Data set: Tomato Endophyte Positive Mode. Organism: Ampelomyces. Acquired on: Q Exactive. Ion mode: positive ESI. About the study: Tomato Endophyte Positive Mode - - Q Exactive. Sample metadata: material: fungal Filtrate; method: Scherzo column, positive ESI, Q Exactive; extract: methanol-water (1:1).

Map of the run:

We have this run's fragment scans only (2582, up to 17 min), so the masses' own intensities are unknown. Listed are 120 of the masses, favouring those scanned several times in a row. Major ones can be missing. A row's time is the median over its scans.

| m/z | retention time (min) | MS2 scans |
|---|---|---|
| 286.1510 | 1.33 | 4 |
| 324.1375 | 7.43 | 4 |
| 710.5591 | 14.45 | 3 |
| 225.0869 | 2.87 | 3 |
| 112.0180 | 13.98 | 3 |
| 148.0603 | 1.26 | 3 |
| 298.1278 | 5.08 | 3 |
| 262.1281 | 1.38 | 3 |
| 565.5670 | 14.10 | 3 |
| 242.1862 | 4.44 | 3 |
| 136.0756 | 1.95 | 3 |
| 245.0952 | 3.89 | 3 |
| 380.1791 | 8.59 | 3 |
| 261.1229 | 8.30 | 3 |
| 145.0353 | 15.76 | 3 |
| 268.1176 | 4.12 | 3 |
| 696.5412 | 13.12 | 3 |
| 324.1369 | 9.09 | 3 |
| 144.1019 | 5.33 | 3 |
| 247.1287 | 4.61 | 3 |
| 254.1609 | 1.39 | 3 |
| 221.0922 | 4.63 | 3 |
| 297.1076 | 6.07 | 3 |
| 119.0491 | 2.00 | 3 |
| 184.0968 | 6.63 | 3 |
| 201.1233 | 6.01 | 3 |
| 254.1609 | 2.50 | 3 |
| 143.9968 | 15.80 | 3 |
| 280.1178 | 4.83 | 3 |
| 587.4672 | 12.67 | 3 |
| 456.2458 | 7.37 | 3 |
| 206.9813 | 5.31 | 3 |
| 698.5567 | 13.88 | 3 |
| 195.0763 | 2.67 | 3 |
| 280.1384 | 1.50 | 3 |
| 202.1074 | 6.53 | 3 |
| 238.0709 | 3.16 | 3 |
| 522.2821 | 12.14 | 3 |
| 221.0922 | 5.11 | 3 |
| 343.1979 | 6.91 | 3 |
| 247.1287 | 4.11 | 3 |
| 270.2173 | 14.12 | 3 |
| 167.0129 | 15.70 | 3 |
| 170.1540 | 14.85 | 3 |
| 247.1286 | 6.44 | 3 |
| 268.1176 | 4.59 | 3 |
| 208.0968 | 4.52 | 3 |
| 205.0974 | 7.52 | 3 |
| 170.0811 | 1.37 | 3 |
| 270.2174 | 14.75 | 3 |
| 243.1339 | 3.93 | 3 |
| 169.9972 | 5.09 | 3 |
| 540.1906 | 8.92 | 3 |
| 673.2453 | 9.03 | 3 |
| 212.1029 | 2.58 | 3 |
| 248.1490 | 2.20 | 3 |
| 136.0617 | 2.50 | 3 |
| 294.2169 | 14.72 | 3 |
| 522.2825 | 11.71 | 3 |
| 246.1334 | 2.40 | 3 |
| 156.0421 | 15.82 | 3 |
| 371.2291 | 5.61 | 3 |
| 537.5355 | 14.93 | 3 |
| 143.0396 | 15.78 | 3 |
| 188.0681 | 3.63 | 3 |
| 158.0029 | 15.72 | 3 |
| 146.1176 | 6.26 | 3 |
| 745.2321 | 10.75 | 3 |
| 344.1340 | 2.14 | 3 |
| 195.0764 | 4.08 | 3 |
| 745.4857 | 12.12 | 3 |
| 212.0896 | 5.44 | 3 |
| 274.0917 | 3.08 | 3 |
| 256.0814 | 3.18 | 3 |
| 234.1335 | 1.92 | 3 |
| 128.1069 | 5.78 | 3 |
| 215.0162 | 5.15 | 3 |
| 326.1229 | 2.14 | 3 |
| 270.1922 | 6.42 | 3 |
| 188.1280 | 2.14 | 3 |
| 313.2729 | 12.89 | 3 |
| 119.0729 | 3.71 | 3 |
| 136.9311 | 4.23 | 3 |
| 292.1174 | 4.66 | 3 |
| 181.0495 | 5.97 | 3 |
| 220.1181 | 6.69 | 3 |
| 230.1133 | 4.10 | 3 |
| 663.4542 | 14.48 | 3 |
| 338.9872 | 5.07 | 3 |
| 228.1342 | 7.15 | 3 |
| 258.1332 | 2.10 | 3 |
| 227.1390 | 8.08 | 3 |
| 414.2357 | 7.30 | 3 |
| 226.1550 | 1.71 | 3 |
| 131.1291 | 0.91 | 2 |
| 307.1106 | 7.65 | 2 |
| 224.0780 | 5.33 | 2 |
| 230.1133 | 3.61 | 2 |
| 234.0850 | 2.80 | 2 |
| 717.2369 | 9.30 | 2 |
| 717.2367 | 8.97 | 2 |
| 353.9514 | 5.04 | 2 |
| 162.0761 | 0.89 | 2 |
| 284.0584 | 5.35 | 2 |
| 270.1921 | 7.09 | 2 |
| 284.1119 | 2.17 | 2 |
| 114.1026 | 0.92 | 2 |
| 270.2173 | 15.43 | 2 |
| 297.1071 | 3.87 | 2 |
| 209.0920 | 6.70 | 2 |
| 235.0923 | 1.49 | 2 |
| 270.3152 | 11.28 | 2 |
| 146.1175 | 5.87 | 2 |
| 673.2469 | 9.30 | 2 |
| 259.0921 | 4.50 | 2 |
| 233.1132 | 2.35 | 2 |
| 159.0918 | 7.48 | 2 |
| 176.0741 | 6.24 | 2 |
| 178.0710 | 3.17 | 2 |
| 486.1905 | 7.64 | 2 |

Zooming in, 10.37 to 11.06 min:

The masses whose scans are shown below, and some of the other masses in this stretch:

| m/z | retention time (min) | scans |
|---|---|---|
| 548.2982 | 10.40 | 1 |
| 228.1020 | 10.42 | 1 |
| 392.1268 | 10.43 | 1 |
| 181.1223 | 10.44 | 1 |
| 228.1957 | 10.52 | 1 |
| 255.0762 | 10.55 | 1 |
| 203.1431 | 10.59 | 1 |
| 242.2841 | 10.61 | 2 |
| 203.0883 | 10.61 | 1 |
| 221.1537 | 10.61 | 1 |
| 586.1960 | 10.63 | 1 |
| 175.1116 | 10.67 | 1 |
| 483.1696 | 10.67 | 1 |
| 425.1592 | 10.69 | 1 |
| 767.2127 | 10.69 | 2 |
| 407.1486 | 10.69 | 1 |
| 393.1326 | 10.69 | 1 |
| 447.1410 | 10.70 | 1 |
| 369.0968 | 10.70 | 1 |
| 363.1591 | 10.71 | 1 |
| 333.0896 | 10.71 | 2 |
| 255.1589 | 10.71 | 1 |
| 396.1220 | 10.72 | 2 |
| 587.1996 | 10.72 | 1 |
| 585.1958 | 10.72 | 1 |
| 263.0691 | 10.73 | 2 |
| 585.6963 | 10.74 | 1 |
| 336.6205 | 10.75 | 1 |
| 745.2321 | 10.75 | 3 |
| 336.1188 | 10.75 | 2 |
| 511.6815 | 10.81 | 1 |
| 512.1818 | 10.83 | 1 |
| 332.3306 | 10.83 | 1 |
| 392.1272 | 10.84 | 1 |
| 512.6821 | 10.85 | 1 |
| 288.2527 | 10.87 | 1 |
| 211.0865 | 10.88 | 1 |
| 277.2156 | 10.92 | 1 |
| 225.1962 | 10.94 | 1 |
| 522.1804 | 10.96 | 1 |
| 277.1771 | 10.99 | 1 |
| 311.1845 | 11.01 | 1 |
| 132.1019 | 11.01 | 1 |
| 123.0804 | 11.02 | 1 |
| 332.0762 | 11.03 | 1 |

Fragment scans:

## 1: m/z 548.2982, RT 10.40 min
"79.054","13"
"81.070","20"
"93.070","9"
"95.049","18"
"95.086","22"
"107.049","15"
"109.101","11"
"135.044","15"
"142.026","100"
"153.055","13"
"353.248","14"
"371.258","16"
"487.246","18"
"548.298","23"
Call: [M+H]+ of C26H46NO9P, probably AKML D, CC1CCCC=CCCCCCCCCC(O)C(O)C2OC2C(OP(=O)(O)OCCN)CC=CC(=O)O1. (p = 0.73).
Chance of each structure for C26H46NO9P [M+H]+: AKML D, CC1CCCC=CCCCCCCCCC(O)C(O)C2OC2C(OP(=O)(O)OCCN)CC=CC(=O)O1 0.73; not listed 0.27
Annotated peaks: 79.054 C6H7+; 81.070 C6H9+; 93.070 C7H9+; 95.049 C6H7O+; 95.086 C7H11+; 107.049 C7H7O+; 109.101 C8H13+; 135.044 C8H7O2+; 142.026 C2H9NO4P+; 153.055 C8H9O3+; 353.248 C24H33O2+; 371.258 C24H35O3+; 487.246 C24H40O8P+ (loss of C2H7NO); 548.298 C26H47NO9P+ (precursor)

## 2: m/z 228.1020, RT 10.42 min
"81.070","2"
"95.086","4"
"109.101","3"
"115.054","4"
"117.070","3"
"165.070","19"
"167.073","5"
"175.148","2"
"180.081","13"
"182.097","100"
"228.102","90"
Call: Ion formula C14H14NO2+; adduct and structure open. (p = 1.00).
Annotated peaks: 115.054 C9H7+; 165.070 C13H9+ (loss of CH5NO2); 180.081 C13H10N+ (loss of CH4O2); 182.097 C13H12N+ (loss of CH2O2); 228.102 C14H14NO2+ (precursor)

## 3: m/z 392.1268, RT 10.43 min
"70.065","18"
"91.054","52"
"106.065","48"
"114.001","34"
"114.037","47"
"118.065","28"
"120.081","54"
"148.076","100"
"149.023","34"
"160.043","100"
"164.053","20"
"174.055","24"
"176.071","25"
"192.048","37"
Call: Ion C18H22N3O5S+, likely [M+H]+ of C18H21N3O5S; structure open. (p = 0.99). Class: Peptidomimetics.
Chance of each structure for C18H21N3O5S [M+H]+: CC(=O)NC(C(=O)NC1C(=O)N2C1SC(C)(C)C2C(=O)O)c1ccccc1 0.18; CC1(C)SC2C(NC(=O)C(NCC=O)c3ccccc3)C(=O)N2C1C(=O)O (in silico) 0.12; not listed 0.70
Annotated peaks: 70.065 C4H8N+; 91.054 C7H7+; 106.065 C7H8N+; 114.001 C4H4NOS+; 114.037 C5H8NS+; 118.065 C8H8N+; 120.081 C8H10N+; 148.076 C9H10NO+; 149.023 C8H5O3+; 160.043 C6H10NO2S+; 164.053 C9H10NS+; 174.055 C10H8NO2+; 176.071 C10H10NO2+; 192.048 C10H10NOS+

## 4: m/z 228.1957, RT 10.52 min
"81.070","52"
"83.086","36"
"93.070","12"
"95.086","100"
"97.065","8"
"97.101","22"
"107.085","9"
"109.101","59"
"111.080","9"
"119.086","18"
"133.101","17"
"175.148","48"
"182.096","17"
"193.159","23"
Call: Ion formula C13H26NO2+; adduct and structure open. (p = 1.00). Class: Fatty Acyls.
Annotated peaks: 81.070 C6H9+; 83.086 C6H11+; 93.070 C7H9+; 95.086 C7H11+; 97.065 C6H9O+; 97.101 C7H13+; 107.085 C8H11+; 109.101 C8H13+; 111.080 C7H11O+; 119.086 C9H11+; 133.101 C10H13+; 175.148 C13H19+ (loss of 2 H2O + NH3); 193.159 C13H21O+ (loss of H2O + NH3)

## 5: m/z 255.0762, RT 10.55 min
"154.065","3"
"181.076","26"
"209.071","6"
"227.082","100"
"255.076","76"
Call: Ion C14H11N2O3+, likely [M+H]+ of C14H10N2O3; structure open. (p = 1.00).
Chance of each structure for C14H10N2O3 [M+H]+: 9H-Pyrido(3,4-b)indole-3-carboxylic acid, 1-acetyl-, CC(=O)c1nc(C(=O)O)cc2c1[nH]c1ccccc12 0.15; O=C(O)c1cc2c([nH]c3ccccc32)c(C=CO)n1 (in silico) 0.05; 5-methyl-4-oxo-1H-1,10-phenanthroline-2-carboxylic acid, Cc1cc2cccnc2c2[nH]c(C(=O)O)cc(=O)c12 0.03; not listed 0.77
Annotated peaks: 181.076 C12H9N2+ (loss of C2H2O3); 209.071 C13H9N2O+ (loss of CH2O2); 227.082 C13H11N2O2+ (loss of CO); 255.076 C14H11N2O3+ (precursor)

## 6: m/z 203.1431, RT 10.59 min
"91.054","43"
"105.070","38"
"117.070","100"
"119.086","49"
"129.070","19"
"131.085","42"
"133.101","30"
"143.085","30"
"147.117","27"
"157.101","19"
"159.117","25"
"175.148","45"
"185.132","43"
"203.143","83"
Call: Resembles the [M+H-H2O]+ spectrum of 8a-methyl-3,5-dimethylidene-dodecahydronaphtho[2,3-b]furan-2-one (C=C1C(=O)OC2CC3(C)CCCC(=C)C3CC12, m/z 215.1430); the precursor differs by -C. (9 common, 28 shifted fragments) Ion formula C14H19O+. The scaffold is a hypothesis.
Annotated peaks: 91.054 C7H7+; 105.070 C8H9+ (loss of C6H10O); 117.070 C9H9+ (loss of C5H10O); 119.086 C9H11+ (loss of C5H8O); 129.070 C10H9+ (loss of C4H10O); 131.085 C10H11+ (loss of C4H8O); 133.101 C10H13+ (loss of C4H6O); 143.085 C11H11+ (loss of C3H8O); 147.117 C11H15+ (loss of C3H4O); 157.101 C12H13+ (loss of C2H6O); 159.117 C12H15+ (loss of C2H4O); 175.148 C13H19+ (loss of CO); 185.132 C14H17+ (loss of H2O); 203.143 C14H19O+ (precursor)

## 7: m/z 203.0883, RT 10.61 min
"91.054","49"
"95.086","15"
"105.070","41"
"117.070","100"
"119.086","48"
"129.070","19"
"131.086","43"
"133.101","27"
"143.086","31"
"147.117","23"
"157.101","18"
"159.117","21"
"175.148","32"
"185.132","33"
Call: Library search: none. Ranked ion formulas (unconfirmed): C13H15S+ 0.28. Low-mass fragments fit 157.101 C12H13+, 143.086 C11H11+, 131.086 C10H11+, 129.070 C10H9+, 119.086 C9H11+, 117.070 C9H9+, 105.070 C8H9+, 91.054 C7H7+. Commonly read as 91.054 (benzyl or tropylium), though other structures fit.

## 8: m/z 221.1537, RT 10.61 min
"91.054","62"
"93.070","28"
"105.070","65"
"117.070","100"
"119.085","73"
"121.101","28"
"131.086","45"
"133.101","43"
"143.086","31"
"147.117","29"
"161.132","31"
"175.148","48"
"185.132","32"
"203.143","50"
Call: Ion formula C14H21O2+; adduct and structure open. (p = 1.00).
Annotated peaks: 91.054 C7H7+; 93.070 C7H9+; 105.070 C8H9+; 117.070 C9H9+; 119.085 C9H11+; 121.101 C9H13+; 131.086 C10H11+ (loss of C4H10O2); 133.101 C10H13+ (loss of C4H8O2); 143.086 C11H11+; 147.117 C11H15+ (loss of C3H6O2); 161.132 C12H17+ (loss of C2H4O2); 175.148 C13H19+ (loss of CH2O2); 185.132 C14H17+ (loss of 2 H2O); 203.143 C14H19O+ (loss of H2O)

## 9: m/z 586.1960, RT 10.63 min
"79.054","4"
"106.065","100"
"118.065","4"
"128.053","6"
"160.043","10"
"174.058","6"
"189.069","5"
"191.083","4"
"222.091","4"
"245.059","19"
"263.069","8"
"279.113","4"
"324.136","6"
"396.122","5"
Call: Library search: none. No formula scored well. Low-mass fragments fit 106.065 C7H8N+.

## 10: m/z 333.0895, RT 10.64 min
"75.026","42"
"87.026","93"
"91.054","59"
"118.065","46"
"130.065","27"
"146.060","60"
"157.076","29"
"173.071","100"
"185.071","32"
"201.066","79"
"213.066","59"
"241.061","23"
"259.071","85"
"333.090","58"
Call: Best ion formula, uncertain: C16H17N2O4S+. May be an in-source fragment. (p = 0.69).
Annotated peaks: 75.026 C3H7S+; 87.026 C4H7S+; 91.054 C7H7+; 118.065 C8H8N+; 130.065 C9H8N+; 146.060 C9H8NO+; 157.076 C10H9N2+; 173.071 C10H9N2O+; 185.071 C11H9N2O+; 201.066 C11H9N2O2+; 213.066 C12H9N2O2+; 241.061 C13H9N2O3+ (loss of C3H8OS); 259.071 C13H11N2O4+ (loss of C3H6S); 333.090 C16H17N2O4S+ (precursor)

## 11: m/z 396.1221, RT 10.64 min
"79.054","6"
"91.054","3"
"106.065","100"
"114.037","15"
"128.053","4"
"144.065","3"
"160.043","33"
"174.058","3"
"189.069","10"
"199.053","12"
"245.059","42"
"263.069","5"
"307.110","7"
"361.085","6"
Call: Ion C17H22N3O6S+, likely [M+H]+ of C17H21N3O6S; structure open. (p = 0.99).
Chance of each structure for C17H21N3O6S [M+H]+: CC1(C)SC(C(NC(=O)C(N)c2ccccc2)C(=O)O)N(C=O)C1C(=O)O 0.20; CC1(C)SC(C(NC(=O)C(NC=O)c2ccccc2)C(=O)O)NC1C(=O)O (in silico) 0.06; not listed 0.74
Annotated peaks: 79.054 C6H7+; 106.065 C7H8N+; 114.037 C5H8NS+; 128.053 C6H10NS+; 160.043 C6H10NO2S+; 245.059 C9H13N2O4S+; 263.069 C9H15N2O5S+; 307.110 C15H19N2O3S+ (loss of C2H3NO3); 361.085 C17H17N2O5S+ (loss of H2O + NH3)

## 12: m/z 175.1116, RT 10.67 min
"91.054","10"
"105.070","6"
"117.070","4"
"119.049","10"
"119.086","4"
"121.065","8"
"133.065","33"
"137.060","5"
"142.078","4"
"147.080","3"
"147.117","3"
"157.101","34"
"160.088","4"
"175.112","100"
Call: Ion formula C12H15O+; adduct and structure open. (p = 1.00).
Annotated peaks: 91.054 C7H7+ (loss of C5H8O); 105.070 C8H9+ (loss of C4H6O); 117.070 C9H9+ (loss of C3H6O); 119.049 C8H7O+ (loss of C4H8); 119.086 C9H11+ (loss of C3H4O); 121.065 C8H9O+ (loss of C4H6); 133.065 C9H9O+ (loss of C3H6); 142.078 C11H10+•; 147.080 C10H11O+ (loss of C2H4); 147.117 C11H15+ (loss of CO); 157.101 C12H13+ (loss of H2O); 160.088 C11H12O+•; 175.112 C12H15O+ (precursor)

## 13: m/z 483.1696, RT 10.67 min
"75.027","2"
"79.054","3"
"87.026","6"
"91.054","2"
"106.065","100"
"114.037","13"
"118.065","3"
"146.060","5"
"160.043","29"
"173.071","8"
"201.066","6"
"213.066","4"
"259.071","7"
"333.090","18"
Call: Tentatively CC1(C)SC2C(NC(=O)C(NC(=O)C(N)c3ccccc3)c3ccccc3)C(=O)N2C1C(=O)O or a related isomer (C24H26N4O5S, [M+H]+). (p = 0.52). Class: Peptidomimetics.
Chance of each structure for C24H26N4O5S [M+H]+: CC1(C)SC2C(NC(=O)C(NC(=O)C(N)c3ccccc3)c3ccccc3)C(=O)N2C1C(=O)O 0.39; CC1(C)SC2C(NC(=O)C(N)c3ccccc3)C(=O)N2C1C(=O)NC(C(=O)O)c1ccccc1 0.08; not listed 0.53
Annotated peaks: 87.026 C4H7S+; 106.065 C7H8N+; 114.037 C5H8NS+; 146.060 C9H8NO+; 160.043 C6H10NO2S+; 173.071 C10H9N2O+; 259.071 C13H11N2O4+; 333.090 C16H17N2O4S+

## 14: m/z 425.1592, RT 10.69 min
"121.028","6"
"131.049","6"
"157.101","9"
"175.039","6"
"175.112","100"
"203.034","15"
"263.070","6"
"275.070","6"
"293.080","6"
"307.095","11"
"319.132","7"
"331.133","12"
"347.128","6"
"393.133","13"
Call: Tentatively Butyrolactone I, COC(=O)C1(Cc2ccc(O)c(CC=C(C)C)c2)OC(=O)C(O)=C1c1ccc(O)cc1 or a related isomer (C24H24O7, [M+H]+). (p = 0.67).
Annotated peaks: 121.028 C7H5O2+; 131.049 C9H7O+; 157.101 C12H13+; 175.039 C10H7O3+; 175.112 C12H15O+; 203.034 C11H7O4+; 263.070 C17H11O3+; 275.070 C18H11O3+; 293.080 C18H13O4+; 307.095 C19H15O4+; 319.132 C21H19O3+; 331.133 C22H19O3+ (loss of C2H6O4); 347.128 C22H19O4+ (loss of C2H6O3); 393.133 C23H21O6+ (loss of CH4O)

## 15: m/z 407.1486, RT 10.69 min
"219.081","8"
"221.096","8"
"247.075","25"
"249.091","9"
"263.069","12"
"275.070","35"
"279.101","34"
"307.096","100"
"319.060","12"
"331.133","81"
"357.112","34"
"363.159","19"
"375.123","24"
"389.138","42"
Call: Ion C24H23O6+, likely [M+H]+ of C24H22O6; structure open. (p = 0.83).
Chance of each structure for C24H24O7 [M+H-H2O]+: Butyrolactone I, COC(=O)C1(Cc2ccc(O)c(CC=C(C)C)c2)OC(=O)C(O)=C1c1ccc(O)cc1 0.12; not listed 0.88
Annotated peaks: 219.081 C16H11O+; 221.096 C16H13O+; 247.075 C17H11O2+; 249.091 C17H13O2+; 263.069 C17H11O3+; 275.070 C18H11O3+; 279.101 C18H15O3+; 307.096 C19H15O4+; 319.060 C19H11O5+ (loss of C5H12O); 331.133 C22H19O3+ (loss of C2H4O3); 357.112 C23H17O4+; 363.159 C23H23O4+ (loss of CO2); 375.123 C23H19O5+ (loss of CH4O); 389.138 C24H21O5+ (loss of H2O)

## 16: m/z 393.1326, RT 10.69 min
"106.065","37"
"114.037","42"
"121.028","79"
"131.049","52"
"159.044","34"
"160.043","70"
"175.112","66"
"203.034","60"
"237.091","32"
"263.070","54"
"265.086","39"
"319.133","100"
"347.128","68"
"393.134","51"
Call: Ion formula C23H21O6+; adduct and structure open. (p = 0.99).
Chance of each structure for C23H22O7 [M+H-H2O]+: Flavipesolide C, CC1(C)CCc2cc(CC3=C(c4ccc(O)cc4)C(O)(C(=O)O)OC3=O)ccc2O1 0.21; CC(C)=CCc1cc(CC2(C(=O)O)OC(=O)C(=O)C2c2ccc(O)cc2)ccc1O (in silico) 0.03; not listed 0.76
Annotated peaks: 121.028 C7H5O2+; 131.049 C9H7O+; 159.044 C10H7O2+; 175.112 C12H15O+; 203.034 C11H7O4+; 237.091 C16H13O2+; 263.070 C17H11O3+; 265.086 C17H13O3+; 319.133 C21H19O3+ (loss of C2H2O3); 347.128 C22H19O4+ (loss of CH2O2); 393.134 C23H21O6+ (precursor)

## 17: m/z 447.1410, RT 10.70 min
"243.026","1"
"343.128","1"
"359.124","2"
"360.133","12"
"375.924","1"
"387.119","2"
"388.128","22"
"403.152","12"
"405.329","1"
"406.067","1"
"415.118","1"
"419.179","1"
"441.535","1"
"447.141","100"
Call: Elutes with scan 14, and together they fit one molecule, C24H24O7, as [M+H]+ there and [M+Na]+ here. That would make the ion C24H24NaO7+.
Chance of each structure for C24H24O7 [M+Na]+: Butyrolactone I, COC(=O)C1(Cc2ccc(O)c(CC=C(C)C)c2)OC(=O)C(O)=C1c1ccc(O)cc1 0.12; not listed 0.88
Annotated peaks: 243.026 C11H8NaO5+; 359.124 C21H20NaO4+ (loss of C3H4O3); 360.133 C21H21NaO4+•; 387.119 C22H20NaO5+ (loss of C2H4O2); 388.128 C22H21NaO5+•; 403.152 C23H24NaO5+ (loss of CO2); 447.141 C24H24NaO7+ (precursor)

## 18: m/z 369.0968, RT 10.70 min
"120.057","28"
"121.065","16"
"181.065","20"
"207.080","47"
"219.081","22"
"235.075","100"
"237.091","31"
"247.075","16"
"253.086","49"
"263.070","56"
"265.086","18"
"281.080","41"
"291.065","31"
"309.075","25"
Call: Ion formula C20H17O7+; adduct and structure open. (p = 1.00).
Annotated peaks: 120.057 C8H8O+•; 121.065 C8H9O+; 181.065 C13H9O+; 207.080 C15H11O+; 219.081 C16H11O+; 235.075 C16H11O2+; 237.091 C16H13O2+; 247.075 C17H11O2+; 253.086 C16H13O3+; 263.070 C17H11O3+; 265.086 C17H13O3+; 281.080 C17H13O4+ (loss of C3H4O3); 291.065 C18H11O4+ (loss of C2H6O3); 309.075 C18H13O5+ (loss of C2H4O2)

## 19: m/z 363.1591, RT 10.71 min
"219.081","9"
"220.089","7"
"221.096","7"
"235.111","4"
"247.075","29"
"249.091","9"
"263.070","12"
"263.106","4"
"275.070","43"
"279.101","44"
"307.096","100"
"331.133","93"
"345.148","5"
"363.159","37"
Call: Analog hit: Butyrolactone I | COC(=O)C1(Cc2ccc(O)c(CC=C(C)C)c2)OC(=O)C(O)=C1c1ccc(O)cc1 | [M+H-H2O]+ | delta -43.9898 | -CO2. 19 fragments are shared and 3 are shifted. That gives C23H23O4+. Treat the relationship as a lead only.
Annotated peaks: 219.081 C16H11O+; 221.096 C16H13O+; 235.111 C17H15O+; 247.075 C17H11O2+; 249.091 C17H13O2+; 263.070 C17H11O3+; 263.106 C18H15O2+; 275.070 C18H11O3+ (loss of C5H12O); 279.101 C18H15O3+ (loss of C5H8O); 307.096 C19H15O4+ (loss of C4H8); 331.133 C22H19O3+ (loss of CH4O); 345.148 C23H21O3+ (loss of H2O); 363.159 C23H23O4+ (precursor)

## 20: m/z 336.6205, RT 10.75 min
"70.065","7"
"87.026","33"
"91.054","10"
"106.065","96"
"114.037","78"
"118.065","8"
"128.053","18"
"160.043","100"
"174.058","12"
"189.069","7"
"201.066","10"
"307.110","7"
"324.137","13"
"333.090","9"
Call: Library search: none. No formula scored well. Low-mass fragments fit 118.065 C8H8N+, 106.065 C7H8N+, 91.054 C7H7+, 70.065 C4H8N+.

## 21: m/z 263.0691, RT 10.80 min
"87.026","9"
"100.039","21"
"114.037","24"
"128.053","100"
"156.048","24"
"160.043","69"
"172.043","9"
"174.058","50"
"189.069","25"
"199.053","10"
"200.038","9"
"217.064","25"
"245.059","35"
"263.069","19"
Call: Ion C9H15N2O5S+, likely [M+H]+ of C9H14N2O5S; structure open. (p = 0.94). Class: Carboxylic acids and derivatives.
Chance of each structure for C9H14N2O5S [M+H]+: Penicilloic acid, CC1(C)SC(C(NC=O)C(=O)O)NC1C(=O)O 0.41; not listed 0.59
Annotated peaks: 87.026 C4H7S+; 100.039 C4H6NO2+; 114.037 C5H8NS+; 128.053 C6H10NS+; 156.048 C7H10NOS+; 160.043 C6H10NO2S+; 172.043 C7H10NO2S+ (loss of C2H5NO3); 174.058 C7H12NO2S+ (loss of C2H3NO3); 189.069 C7H13N2O2S+ (loss of C2H2O3); 199.053 C8H11N2O2S+ (loss of CH2O2 + H2O); 200.038 C8H10NO3S+ (loss of CH5NO2); 217.064 C8H13N2O3S+ (loss of CH2O2); 245.059 C9H13N2O4S+ (loss of H2O); 263.069 C9H15N2O5S+ (precursor)

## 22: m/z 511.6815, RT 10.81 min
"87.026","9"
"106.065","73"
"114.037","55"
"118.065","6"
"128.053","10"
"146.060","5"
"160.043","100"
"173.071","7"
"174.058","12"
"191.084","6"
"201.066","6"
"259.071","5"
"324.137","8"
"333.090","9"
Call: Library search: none. No formula scored well. Low-mass fragments fit 118.065 C8H8N+, 106.065 C7H8N+.

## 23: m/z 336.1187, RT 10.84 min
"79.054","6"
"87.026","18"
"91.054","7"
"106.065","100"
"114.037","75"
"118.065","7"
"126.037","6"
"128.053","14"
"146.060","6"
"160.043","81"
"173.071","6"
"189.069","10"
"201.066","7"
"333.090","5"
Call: Formula C16H18FN3O2S ([M+H]+), rings plus double bonds: 9. No structure assigned.
Annotated peaks: 87.026 C4H7S+; 91.054 C7H7+; 106.065 C7H8N+; 114.037 C5H8NS+; 118.065 C8H8N+; 126.037 C6H8NS+; 128.053 C6H10NS+; 160.043 C6H10NO2S+; 201.066 C11H9N2O2+

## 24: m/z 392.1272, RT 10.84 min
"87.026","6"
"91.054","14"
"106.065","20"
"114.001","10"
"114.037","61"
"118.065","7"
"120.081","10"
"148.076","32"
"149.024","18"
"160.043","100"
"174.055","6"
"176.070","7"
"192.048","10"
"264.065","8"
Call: Ion C18H22N3O5S+, likely [M+H]+ of C18H21N3O5S; structure open. (p = 0.99).
Chance of each structure for C18H21N3O5S [M+H]+: CC(=O)NC(C(=O)NC1C(=O)N2C1SC(C)(C)C2C(=O)O)c1ccccc1 0.18; CC1(C)SC2C(NC(=O)C(NCC=O)c3ccccc3)C(=O)N2C1C(=O)O (in silico) 0.12; not listed 0.70
Annotated peaks: 87.026 C4H7S+; 91.054 C7H7+; 106.065 C7H8N+; 114.001 C4H4NOS+; 114.037 C5H8NS+; 118.065 C8H8N+; 120.081 C8H10N+; 148.076 C9H10NO+; 149.024 C8H5O3+; 160.043 C6H10NO2S+; 174.055 C10H8NO2+; 176.070 C10H10NO2+; 192.048 C10H10NOS+

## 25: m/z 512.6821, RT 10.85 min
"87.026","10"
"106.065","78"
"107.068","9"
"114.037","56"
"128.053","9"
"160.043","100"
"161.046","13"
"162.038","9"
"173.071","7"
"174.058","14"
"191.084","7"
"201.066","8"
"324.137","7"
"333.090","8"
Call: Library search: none. No formula scored well. Low-mass fragments fit 106.065 C7H8N+.

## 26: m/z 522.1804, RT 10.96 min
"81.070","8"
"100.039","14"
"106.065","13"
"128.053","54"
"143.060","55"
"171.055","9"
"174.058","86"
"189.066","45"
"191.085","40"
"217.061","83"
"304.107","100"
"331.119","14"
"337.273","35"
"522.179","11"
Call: Ion C26H28N5O5S+, likely [M+H]+ of C26H27N5O5S; structure open. (p = 0.90).
Annotated peaks: 81.070 C6H9+; 100.039 C4H6NO2+; 106.065 C7H8N+; 128.053 C6H10NS+; 143.060 C9H7N2+; 174.058 C7H12NO2S+; 189.066 C10H9N2O2+; 331.119 C19H15N4O2+; 522.179 C26H28N5O5S+ (precursor)

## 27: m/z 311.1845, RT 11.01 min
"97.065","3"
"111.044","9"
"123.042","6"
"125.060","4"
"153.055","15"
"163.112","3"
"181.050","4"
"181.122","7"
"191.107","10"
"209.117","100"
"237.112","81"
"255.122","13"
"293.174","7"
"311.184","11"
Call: Ion C17H27O5+, likely [M+H]+ of C17H26O5; structure open. (p = 0.88).
Annotated peaks: 111.044 C6H7O2+; 153.055 C8H9O3+; 181.122 C11H17O2+; 191.107 C12H15O2+; 209.117 C12H17O3+; 237.112 C13H17O4+ (loss of C4H10O); 255.122 C13H19O5+ (loss of C4H8); 293.174 C17H25O4+ (loss of H2O); 311.184 C17H27O5+ (precursor)

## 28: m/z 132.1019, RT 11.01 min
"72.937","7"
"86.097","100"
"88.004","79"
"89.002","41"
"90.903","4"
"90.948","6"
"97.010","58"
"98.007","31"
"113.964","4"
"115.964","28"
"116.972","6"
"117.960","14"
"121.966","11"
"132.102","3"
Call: Ion C6H14NO2+, likely [M+H]+ of C6H13NO2; structure open. Much of the strong signal is not assigned to this ion.

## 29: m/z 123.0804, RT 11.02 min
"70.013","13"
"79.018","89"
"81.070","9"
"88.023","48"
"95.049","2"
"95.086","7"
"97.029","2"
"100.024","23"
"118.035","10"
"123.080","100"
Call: Ion C8H11O+, likely [M+H]+ of C8H10O; structure open.

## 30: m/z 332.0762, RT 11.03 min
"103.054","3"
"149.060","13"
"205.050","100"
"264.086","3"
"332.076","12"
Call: Best ion formula, uncertain: C16H14NO7+. (p = 0.86).
Annotated peaks: 149.060 C9H9O2+; 205.050 C11H9O4+; 332.076 C16H14NO7+ (precursor)

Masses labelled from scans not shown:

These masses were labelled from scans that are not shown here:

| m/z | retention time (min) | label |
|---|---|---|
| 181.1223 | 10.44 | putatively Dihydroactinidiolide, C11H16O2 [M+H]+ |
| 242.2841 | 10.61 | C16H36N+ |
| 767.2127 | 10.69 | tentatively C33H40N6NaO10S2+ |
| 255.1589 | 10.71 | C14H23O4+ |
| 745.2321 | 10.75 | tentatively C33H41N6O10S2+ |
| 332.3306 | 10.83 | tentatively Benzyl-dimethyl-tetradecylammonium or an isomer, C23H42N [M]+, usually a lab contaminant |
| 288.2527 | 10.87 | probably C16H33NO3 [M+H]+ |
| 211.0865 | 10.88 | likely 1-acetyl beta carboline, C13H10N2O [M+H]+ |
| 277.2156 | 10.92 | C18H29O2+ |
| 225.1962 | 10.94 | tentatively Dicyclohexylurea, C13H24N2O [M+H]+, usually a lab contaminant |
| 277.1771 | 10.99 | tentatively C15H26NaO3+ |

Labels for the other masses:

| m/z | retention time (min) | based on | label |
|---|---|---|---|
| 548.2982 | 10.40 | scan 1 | likely AKML D, C26H46NO9P [M+H]+ |
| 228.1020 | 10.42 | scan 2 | C14H14NO2+ |
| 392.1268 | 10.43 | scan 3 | probably C18H21N3O5S [M+H]+ |
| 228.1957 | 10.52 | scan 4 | C13H26NO2+ |
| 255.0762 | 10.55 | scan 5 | probably C14H10N2O3 [M+H]+ |
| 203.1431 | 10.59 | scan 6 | C14H19O+ |
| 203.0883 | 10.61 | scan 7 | unknown |
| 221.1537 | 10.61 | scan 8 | C14H21O2+ |
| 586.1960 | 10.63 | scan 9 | unknown |
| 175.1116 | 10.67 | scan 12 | C12H15O+ |
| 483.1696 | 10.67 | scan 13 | tentatively CC1(C)SC2C(NC(=O)C(NC(=O)C(N)c3ccccc3)c3ccccc3)C(=O)N2C1C(=O)O or an isomer, C24H26N4O5S [M+H]+ |
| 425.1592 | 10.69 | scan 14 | tentatively Butyrolactone I or an isomer, C24H24O7 [M+H]+ |
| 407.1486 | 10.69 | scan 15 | probably C24H22O6 [M+H]+ |
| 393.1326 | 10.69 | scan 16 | C23H21O6+ |
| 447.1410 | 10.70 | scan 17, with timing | probably [M+Na]+ of the molecule that gives 425.1592 (tentatively Butyrolactone I or an isomer) |
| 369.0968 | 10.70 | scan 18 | C20H17O7+ |
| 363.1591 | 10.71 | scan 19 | C23H23O4+ |
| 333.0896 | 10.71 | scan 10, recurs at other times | tentatively C16H17N2O4S+ (perhaps background, or a peak's tail) |
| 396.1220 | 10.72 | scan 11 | probably C17H21N3O6S [M+H]+ |
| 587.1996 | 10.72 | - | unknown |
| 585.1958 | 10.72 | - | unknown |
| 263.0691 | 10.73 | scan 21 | probably C9H14N2O5S [M+H]+ |
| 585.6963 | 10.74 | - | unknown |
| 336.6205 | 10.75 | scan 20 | unknown |
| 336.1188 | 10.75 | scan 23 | probably C16H18FN3O2S [M+H]+ |
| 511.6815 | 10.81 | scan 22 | unknown |
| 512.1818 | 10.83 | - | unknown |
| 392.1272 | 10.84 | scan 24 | probably C18H21N3O5S [M+H]+ |
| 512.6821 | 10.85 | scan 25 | unknown |
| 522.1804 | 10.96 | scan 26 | probably C26H27N5O5S [M+H]+ |
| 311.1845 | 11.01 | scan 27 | probably C17H26O5 [M+H]+ |
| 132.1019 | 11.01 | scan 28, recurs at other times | probably C6H13NO2 [M+H]+ (the spectrum may be mixed) (perhaps background, or a peak's tail) |
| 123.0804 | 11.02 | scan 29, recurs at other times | probably C8H10O [M+H]+ (perhaps background, or a peak's tail) |
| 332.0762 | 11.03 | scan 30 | tentatively C16H14NO7+ |

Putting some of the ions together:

- At 10.69 min, 2 masses probably come from one molecule, tentatively Butyrolactone I or an isomer (C24H24O7): 425.1592 [M+H]+ and 447.1410 [M+Na]+.